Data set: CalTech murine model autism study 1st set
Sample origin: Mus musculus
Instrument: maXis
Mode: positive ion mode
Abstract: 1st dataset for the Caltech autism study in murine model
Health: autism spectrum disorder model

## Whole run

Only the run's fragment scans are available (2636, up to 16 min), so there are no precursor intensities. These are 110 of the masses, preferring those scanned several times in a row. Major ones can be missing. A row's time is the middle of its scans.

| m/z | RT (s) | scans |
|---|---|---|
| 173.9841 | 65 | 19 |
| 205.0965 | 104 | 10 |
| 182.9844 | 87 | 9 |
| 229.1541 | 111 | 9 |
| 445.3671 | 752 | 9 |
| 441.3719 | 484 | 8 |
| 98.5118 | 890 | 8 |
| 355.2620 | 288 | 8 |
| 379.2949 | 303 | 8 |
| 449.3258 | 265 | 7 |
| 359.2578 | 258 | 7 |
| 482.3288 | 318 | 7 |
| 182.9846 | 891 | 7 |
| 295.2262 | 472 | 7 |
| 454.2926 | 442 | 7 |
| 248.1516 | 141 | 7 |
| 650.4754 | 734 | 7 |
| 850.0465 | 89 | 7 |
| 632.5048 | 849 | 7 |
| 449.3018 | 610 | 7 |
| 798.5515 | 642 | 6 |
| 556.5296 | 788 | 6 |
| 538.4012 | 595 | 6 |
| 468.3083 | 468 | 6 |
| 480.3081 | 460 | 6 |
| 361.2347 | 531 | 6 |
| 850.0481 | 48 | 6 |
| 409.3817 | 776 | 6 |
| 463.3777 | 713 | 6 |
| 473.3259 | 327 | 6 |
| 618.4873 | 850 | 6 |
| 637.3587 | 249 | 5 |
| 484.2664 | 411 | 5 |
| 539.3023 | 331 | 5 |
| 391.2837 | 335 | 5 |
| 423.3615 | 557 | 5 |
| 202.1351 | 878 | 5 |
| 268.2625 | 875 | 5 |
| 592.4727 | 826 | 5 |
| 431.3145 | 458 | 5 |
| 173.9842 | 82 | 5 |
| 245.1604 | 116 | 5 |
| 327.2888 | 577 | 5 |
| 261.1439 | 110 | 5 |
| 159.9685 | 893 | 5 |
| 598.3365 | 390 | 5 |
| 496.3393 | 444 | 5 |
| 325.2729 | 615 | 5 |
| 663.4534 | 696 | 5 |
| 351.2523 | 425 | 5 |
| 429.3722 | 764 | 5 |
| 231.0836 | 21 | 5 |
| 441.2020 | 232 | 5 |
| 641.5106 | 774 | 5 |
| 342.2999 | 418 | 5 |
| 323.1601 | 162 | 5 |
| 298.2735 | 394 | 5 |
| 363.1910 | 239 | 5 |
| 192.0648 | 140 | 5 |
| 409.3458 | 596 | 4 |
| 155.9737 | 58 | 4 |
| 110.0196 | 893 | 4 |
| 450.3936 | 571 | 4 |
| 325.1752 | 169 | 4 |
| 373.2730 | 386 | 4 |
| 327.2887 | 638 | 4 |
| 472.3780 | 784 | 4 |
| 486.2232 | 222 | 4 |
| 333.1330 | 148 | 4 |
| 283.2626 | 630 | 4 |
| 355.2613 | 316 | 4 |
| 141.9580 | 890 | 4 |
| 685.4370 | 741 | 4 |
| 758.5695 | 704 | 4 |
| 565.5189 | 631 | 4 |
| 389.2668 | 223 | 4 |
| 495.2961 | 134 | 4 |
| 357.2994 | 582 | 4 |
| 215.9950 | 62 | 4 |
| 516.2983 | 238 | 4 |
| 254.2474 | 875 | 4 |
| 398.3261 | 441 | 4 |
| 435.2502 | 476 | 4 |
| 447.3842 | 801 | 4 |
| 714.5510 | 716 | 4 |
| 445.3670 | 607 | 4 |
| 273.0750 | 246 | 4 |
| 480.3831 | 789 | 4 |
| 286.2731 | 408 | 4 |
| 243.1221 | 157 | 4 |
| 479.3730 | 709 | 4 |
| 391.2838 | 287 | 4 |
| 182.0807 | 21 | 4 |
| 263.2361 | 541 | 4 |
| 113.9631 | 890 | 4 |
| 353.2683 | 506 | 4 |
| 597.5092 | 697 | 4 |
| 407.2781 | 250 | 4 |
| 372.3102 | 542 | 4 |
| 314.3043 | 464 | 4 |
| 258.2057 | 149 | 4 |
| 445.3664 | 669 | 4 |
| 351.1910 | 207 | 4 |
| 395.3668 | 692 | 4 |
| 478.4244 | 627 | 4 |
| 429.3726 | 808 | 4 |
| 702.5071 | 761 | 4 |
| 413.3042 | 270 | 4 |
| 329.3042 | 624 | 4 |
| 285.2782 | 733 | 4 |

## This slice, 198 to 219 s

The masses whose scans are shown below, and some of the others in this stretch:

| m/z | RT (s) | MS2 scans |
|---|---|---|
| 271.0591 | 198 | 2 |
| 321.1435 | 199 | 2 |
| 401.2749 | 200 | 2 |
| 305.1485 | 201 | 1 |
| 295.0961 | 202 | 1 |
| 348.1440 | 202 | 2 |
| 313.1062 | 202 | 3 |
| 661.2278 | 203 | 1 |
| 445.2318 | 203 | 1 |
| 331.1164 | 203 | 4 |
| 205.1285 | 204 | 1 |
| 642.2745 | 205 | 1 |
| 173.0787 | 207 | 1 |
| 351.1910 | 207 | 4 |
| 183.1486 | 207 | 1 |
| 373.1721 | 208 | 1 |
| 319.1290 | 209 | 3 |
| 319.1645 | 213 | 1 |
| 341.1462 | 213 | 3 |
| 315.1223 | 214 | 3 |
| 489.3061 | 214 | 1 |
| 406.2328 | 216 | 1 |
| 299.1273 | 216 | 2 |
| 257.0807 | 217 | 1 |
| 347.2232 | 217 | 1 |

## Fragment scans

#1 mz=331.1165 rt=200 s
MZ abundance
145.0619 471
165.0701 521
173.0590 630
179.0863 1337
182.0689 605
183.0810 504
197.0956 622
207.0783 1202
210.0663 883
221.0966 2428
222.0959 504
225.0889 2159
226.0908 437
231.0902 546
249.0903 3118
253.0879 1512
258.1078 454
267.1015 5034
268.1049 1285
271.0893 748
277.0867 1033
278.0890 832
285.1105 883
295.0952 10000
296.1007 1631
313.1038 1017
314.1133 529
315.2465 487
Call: Tentative composition C18H19O6+. Another ion of the same compound would help confirm this.
Fragment ions: 165.0701 = C13H9+ loss of C5H10O6; 173.0590 = C11H9O2+ loss of C7H10O4; 197.0956 = C14H13O+ loss of C4H6O5; 249.0903 = C17H13O2+; 267.1015 = C17H15O3+ loss of CH2O2 + H2O; 285.1105 = C17H17O4+ loss of CH2O2; 295.0952 = C18H15O4+ loss of 2 H2O

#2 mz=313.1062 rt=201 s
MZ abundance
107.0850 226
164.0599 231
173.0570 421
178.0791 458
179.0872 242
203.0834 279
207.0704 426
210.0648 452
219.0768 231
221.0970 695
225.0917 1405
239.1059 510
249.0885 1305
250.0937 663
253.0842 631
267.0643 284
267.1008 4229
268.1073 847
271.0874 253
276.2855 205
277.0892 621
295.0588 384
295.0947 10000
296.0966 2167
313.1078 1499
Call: C18H17O5+; most likely C18H16O5 as [M+H]+. No structure assigned. A better scan would help confirm this.
Fragment ions: 239.1059 = C16H15O2+ loss of C2H2O3; 253.0842 = C16H13O3+ loss of C2H4O2; 267.1008 = C17H15O3+ loss of CH2O2; 295.0947 = C18H15O4+ loss of H2O; 313.1078 = C18H17O5+ (precursor)

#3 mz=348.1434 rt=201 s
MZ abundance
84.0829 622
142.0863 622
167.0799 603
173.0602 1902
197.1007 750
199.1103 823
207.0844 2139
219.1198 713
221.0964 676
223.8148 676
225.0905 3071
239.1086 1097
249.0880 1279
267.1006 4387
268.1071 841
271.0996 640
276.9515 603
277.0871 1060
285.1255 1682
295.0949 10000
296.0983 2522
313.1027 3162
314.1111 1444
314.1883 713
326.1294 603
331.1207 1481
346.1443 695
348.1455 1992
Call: Ion formula C18H22NO6+; adduct and structure open.
Fragment ions: 173.0602 = C11H9O2+ loss of C7H13NO4; 199.1103 = C14H15O+ loss of C4H7NO5; 221.0964 = C16H13O+; 225.0905 = C15H13O2+ loss of C3H9NO4; 267.1006 = C17H15O3+; 295.0949 = C18H15O4+ loss of 2 H2O + NH3; 348.1455 = C18H22NO6+ (precursor)

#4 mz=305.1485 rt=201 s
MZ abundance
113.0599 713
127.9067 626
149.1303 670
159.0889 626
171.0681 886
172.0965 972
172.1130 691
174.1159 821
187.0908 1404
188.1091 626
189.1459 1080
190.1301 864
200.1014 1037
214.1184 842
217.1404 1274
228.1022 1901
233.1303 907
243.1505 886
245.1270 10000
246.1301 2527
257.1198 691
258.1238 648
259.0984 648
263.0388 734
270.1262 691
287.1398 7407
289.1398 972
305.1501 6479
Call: C16H21N2O4+; most likely C16H20N2O4 as [M+H]+. No structure assigned.

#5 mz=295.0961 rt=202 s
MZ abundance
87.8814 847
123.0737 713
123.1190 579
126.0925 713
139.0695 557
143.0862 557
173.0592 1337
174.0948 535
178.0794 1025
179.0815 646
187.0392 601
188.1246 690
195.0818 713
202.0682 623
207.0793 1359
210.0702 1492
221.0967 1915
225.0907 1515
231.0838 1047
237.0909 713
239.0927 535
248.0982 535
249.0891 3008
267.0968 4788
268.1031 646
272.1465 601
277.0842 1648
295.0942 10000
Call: Appears at about the same time as scan 2, and the two masses fit one molecule, C18H16O5, as [M+H]+ there and [M+H-H2O]+ here. That would make the ion C18H15O4+.

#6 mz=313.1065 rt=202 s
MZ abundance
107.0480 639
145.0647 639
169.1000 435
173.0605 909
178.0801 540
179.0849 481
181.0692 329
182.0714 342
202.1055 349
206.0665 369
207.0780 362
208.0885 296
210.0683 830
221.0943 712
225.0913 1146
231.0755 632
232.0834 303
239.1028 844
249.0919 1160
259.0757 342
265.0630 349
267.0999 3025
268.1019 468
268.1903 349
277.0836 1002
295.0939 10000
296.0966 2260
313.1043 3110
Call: Tentative composition C18H17O5+. Possibly formed in the source.

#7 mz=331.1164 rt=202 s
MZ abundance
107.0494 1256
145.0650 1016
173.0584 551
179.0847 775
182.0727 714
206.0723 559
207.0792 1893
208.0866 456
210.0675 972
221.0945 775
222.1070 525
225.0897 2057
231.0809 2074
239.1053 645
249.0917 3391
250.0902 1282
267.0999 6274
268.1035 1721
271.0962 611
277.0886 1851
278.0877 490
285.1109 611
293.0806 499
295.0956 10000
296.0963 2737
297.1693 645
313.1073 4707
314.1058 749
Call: Ion formula C18H19O6+; adduct and structure open.
Fragment ions: 107.0494 = C7H7O+; 145.0650 = C10H9O+ loss of C8H10O5; 173.0584 = C11H9O2+ loss of C7H10O4; 179.0847 = C14H11+ loss of C4H8O6; 207.0792 = C15H11O+ loss of C3H8O5; 221.0945 = C16H13O+ loss of C2H6O5; 225.0897 = C15H13O2+ loss of C3H6O4; 239.1053 = C16H15O2+ loss of C2H4O4; 267.0999 = C17H15O3+ loss of CH2O2 + H2O; 271.0962 = C16H15O4+ loss of C2H4O2; 285.1109 = C17H17O4+ loss of CH2O2; 295.0956 = C18H15O4+ loss of 2 H2O; 313.1073 = C18H17O5+ loss of H2O

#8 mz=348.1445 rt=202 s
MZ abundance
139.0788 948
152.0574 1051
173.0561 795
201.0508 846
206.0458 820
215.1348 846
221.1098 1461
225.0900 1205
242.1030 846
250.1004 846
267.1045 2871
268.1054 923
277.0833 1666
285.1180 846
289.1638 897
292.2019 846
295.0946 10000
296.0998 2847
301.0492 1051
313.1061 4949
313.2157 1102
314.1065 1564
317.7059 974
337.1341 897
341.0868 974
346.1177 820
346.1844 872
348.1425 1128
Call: Tentative composition C18H22NO6+.
Fragment ions: 225.0900 = C15H13O2+ loss of C3H9NO4; 295.0946 = C18H15O4+ loss of 2 H2O + NH3; 313.1061 = C18H17O5+ loss of H2O + NH3; 348.1425 = C18H22NO6+ (precursor)

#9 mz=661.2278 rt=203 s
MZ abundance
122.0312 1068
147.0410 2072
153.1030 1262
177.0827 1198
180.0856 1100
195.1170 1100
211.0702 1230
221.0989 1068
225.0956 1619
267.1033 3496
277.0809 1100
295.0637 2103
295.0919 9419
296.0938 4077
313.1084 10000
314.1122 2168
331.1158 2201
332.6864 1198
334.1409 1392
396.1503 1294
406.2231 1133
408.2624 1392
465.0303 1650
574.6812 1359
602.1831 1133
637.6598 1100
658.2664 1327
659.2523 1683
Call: Tentative composition C36H37O12+. Another ion of the same compound would help confirm this. Much of the strong signal is not assigned to this ion.

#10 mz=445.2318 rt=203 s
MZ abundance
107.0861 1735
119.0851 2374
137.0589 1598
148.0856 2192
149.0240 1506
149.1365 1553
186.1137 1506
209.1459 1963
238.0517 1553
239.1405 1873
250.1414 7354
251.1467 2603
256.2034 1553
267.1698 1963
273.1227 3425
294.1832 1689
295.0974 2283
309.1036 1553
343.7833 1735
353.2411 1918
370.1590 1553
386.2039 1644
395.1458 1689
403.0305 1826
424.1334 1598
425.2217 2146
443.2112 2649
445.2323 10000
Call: Ion formula C24H33N2O6+; adduct and structure open. A better scan would help confirm this.

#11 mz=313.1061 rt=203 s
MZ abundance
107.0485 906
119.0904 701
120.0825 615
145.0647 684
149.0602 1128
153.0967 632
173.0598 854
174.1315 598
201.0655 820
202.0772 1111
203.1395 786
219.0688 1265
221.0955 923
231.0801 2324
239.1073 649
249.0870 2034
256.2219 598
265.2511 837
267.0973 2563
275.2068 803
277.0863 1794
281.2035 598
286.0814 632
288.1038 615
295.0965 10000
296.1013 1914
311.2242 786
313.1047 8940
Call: C18H17O5+; most likely C18H16O5 as [M+H]+. No structure assigned.
Fragment ions: 107.0485 = C7H7O+; 145.0647 = C10H9O+ loss of C8H8O4; 149.0602 = C9H9O2+ loss of C9H8O3; 173.0598 = C11H9O2+ loss of C7H8O3; 202.0772 = C16H10+•; 221.0955 = C16H13O+ loss of C2H4O4; 231.0801 = C17H11O+; 277.0863 = C18H13O3+ loss of 2 H2O; 295.0965 = C18H15O4+ loss of H2O; 313.1047 = C18H17O5+ (precursor)

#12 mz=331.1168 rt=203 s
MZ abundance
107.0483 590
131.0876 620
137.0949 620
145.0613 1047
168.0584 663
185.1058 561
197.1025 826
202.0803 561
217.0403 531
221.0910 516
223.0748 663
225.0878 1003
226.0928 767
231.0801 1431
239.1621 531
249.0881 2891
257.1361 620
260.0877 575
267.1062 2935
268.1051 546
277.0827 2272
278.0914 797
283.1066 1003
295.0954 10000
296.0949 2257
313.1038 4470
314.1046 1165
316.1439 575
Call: C18H19O6+; most likely C18H18O6 as [M+H]+. No structure assigned.

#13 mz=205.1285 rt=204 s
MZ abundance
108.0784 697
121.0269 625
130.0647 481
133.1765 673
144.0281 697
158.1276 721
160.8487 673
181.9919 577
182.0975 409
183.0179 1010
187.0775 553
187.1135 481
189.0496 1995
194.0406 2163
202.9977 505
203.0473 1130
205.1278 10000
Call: Fragments with one fitting formula: 158.1276 C7H16N3O+. No confident formula. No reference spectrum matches.

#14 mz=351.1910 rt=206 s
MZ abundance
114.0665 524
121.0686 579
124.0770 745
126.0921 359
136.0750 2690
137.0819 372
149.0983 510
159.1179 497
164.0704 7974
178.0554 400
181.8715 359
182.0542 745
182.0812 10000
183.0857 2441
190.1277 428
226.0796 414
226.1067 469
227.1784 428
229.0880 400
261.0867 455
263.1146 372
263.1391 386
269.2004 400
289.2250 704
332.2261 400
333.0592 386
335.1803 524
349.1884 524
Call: C18H27N2O5+; most likely C18H26N2O5 as [M+H]+. No structure assigned. A better scan would help confirm this.
Fragment ions: 136.0750 = C8H10NO+; 164.0704 = C9H10NO2+ loss of C9H17NO3; 182.0812 = C9H12NO3+ loss of C9H15NO2; 226.1067 = C11H16NO4+ loss of C7H11NO; 227.1784 = C17H23+ loss of CH4N2O5

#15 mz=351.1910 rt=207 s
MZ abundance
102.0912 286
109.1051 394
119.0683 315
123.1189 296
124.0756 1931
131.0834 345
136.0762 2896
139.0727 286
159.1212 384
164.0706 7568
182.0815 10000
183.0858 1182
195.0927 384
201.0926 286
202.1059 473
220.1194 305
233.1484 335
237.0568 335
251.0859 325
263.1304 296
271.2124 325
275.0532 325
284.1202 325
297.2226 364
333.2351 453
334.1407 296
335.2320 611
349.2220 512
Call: C18H27N2O5+; most likely C18H26N2O5 as [M+H]+. No structure assigned. A better scan would help confirm this.
Fragment ions: 124.0756 = C7H10NO+; 136.0762 = C8H10NO+; 164.0706 = C9H10NO2+ loss of C9H17NO3; 182.0815 = C9H12NO3+ loss of C9H15NO2; 202.1059 = C9H16NO4+ loss of C9H11NO

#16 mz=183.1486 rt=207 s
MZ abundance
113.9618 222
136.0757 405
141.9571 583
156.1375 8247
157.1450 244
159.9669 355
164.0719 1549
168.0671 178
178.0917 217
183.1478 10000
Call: C10H19N2O+; most likely C10H18N2O as [M+H]+. No structure assigned. A better scan would help confirm this.
Fragment ions: 156.1375 = C9H18NO+ loss of HCN; 183.1478 = C10H19N2O+ (precursor)

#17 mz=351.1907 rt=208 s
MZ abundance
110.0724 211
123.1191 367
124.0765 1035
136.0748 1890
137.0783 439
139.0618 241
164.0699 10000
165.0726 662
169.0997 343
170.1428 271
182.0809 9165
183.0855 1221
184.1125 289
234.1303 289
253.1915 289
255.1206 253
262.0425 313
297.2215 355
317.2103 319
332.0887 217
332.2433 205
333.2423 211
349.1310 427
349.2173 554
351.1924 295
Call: C18H27N2O5+; most likely C18H26N2O5 as [M+H]+. No structure assigned. A better scan would help confirm this.
Fragment ions: 136.0748 = C8H10NO+; 164.0699 = C9H10NO2+ loss of C9H17NO3; 182.0809 = C9H12NO3+ loss of C9H15NO2; 351.1924 = C18H27N2O5+ (precursor)

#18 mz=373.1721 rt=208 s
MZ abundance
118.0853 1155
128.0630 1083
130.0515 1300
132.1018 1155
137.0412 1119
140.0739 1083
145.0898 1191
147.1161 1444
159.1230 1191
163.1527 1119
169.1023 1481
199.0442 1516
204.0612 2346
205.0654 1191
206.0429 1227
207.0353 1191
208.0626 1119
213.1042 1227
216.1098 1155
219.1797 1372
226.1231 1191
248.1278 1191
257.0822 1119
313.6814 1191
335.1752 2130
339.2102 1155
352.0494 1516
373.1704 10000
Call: Appears at about the same time as scan 14, and together they fit one molecule, C18H26N2O5, as [M+H]+ there and [M+Na]+ here. That would make the ion C18H26N2NaO5+.

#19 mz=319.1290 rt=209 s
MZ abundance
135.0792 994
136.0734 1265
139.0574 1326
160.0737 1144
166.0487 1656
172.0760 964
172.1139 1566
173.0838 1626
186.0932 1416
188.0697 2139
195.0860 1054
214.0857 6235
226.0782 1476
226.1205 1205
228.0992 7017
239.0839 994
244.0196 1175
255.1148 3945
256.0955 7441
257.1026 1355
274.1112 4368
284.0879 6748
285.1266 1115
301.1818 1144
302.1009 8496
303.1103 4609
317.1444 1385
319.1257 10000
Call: Candidate ion formulas, none certain: C16H19N2O5+ 0.68. If right, neutral C16H18N2O5, [M+H]+. Assuming C16H19N2O5+: peaks explained: 302.1009 C16H16NO5+, 256.0955 C15H14NO3+, 214.0857 C13H12NO2+, 188.0697 C11H10NO2+, 172.0760 C11H10NO+, 166.0487 C8H8NO3+, 135.0792 C9H11O+. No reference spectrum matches.

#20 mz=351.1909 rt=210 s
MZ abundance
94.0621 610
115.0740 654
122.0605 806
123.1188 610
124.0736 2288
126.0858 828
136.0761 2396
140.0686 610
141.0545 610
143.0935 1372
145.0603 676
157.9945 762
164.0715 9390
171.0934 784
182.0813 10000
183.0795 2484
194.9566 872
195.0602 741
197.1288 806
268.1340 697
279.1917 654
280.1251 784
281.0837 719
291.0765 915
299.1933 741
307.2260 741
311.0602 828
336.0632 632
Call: Tentative composition C18H27N2O5+.
Fragment ions: 115.0740 = C6H11O2+; 122.0605 = C7H8NO+; 136.0761 = C8H10NO+; 141.0545 = C7H9O3+; 145.0603 = C5H9N2O3+; 182.0813 = C9H12NO3+ loss of C9H15NO2; 183.0795 = C13H11O+; 197.1288 = C10H17N2O2+ loss of C8H10O3

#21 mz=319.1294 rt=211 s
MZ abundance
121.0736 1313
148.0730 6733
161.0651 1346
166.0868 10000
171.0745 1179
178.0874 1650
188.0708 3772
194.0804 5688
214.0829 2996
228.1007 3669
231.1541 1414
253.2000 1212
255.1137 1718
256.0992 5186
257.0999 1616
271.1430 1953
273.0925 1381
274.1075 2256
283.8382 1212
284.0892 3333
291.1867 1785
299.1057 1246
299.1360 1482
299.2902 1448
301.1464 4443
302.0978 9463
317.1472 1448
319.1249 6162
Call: Losses from the precursor: CH3NO to 274.1075, CH2O2 + H2O to 255.1137. No confident formula. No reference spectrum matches.

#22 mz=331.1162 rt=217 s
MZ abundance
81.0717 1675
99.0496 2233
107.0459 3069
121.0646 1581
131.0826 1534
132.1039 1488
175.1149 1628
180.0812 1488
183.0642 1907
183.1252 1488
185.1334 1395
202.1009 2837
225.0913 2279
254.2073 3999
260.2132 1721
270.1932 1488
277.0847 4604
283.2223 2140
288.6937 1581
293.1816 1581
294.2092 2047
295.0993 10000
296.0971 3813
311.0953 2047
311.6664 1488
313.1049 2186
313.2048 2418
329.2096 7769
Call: Tentative composition C18H19O6+. Much of the strong signal is not assigned to this ion.

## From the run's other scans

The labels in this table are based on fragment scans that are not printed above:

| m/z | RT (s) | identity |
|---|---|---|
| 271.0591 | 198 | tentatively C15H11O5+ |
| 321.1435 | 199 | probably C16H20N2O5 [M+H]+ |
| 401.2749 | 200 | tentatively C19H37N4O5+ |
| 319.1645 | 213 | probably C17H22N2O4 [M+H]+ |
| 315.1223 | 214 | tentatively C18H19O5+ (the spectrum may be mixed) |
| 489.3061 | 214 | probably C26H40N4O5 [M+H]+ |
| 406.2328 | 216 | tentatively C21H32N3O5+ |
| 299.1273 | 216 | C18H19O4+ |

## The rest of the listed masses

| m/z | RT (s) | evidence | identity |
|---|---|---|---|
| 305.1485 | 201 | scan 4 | probably C16H20N2O4 [M+H]+ |
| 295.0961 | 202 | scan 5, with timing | probably [M+H-2H2O]+ of the molecule that gives 331.1164 (C18H18O6) |
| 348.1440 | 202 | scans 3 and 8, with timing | probably [M+NH4]+ of the molecule that gives 331.1164 (C18H18O6) |
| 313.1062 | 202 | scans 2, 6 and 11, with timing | probably [M+H-H2O]+ of the molecule that gives 331.1164 (C18H18O6) |
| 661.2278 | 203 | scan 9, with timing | probably [2M+H]+ of the molecule that gives 331.1164 (C18H18O6) |
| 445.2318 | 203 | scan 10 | probably C24H33N2O6+ |
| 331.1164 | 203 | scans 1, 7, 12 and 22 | probably C18H18O6 [M+H]+ |
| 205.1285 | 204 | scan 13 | unassigned |
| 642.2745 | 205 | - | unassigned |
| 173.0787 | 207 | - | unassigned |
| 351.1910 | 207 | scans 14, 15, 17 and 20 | probably C18H26N2O5 [M+H]+ |
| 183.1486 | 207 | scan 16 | probably C10H18N2O [M+H]+ |
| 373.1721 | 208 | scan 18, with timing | probably [M+Na]+ of the molecule that gives 351.1910 (C18H26N2O5) |
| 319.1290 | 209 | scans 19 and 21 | unassigned |
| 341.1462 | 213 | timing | probably [M+Na]+ of the molecule that gives 319.1645 (C17H22N2O4) |
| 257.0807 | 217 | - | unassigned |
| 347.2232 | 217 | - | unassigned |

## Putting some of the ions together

- At 203 s, 5 masses probably come from one molecule, C18H18O6: 331.1164 [M+H]+, 348.1440 [M+NH4]+, 313.1062 [M+H-H2O]+, 295.0961 [M+H-2H2O]+ and 661.2278 [2M+H]+.
- At 207 s, 2 masses probably come from one molecule, C18H26N2O5: 351.1910 [M+H]+ and 373.1721 [M+Na]+.
- At 213 s, 2 masses probably come from one molecule, C17H22N2O4: 319.1645 [M+H]+ and 341.1462 [M+Na]+.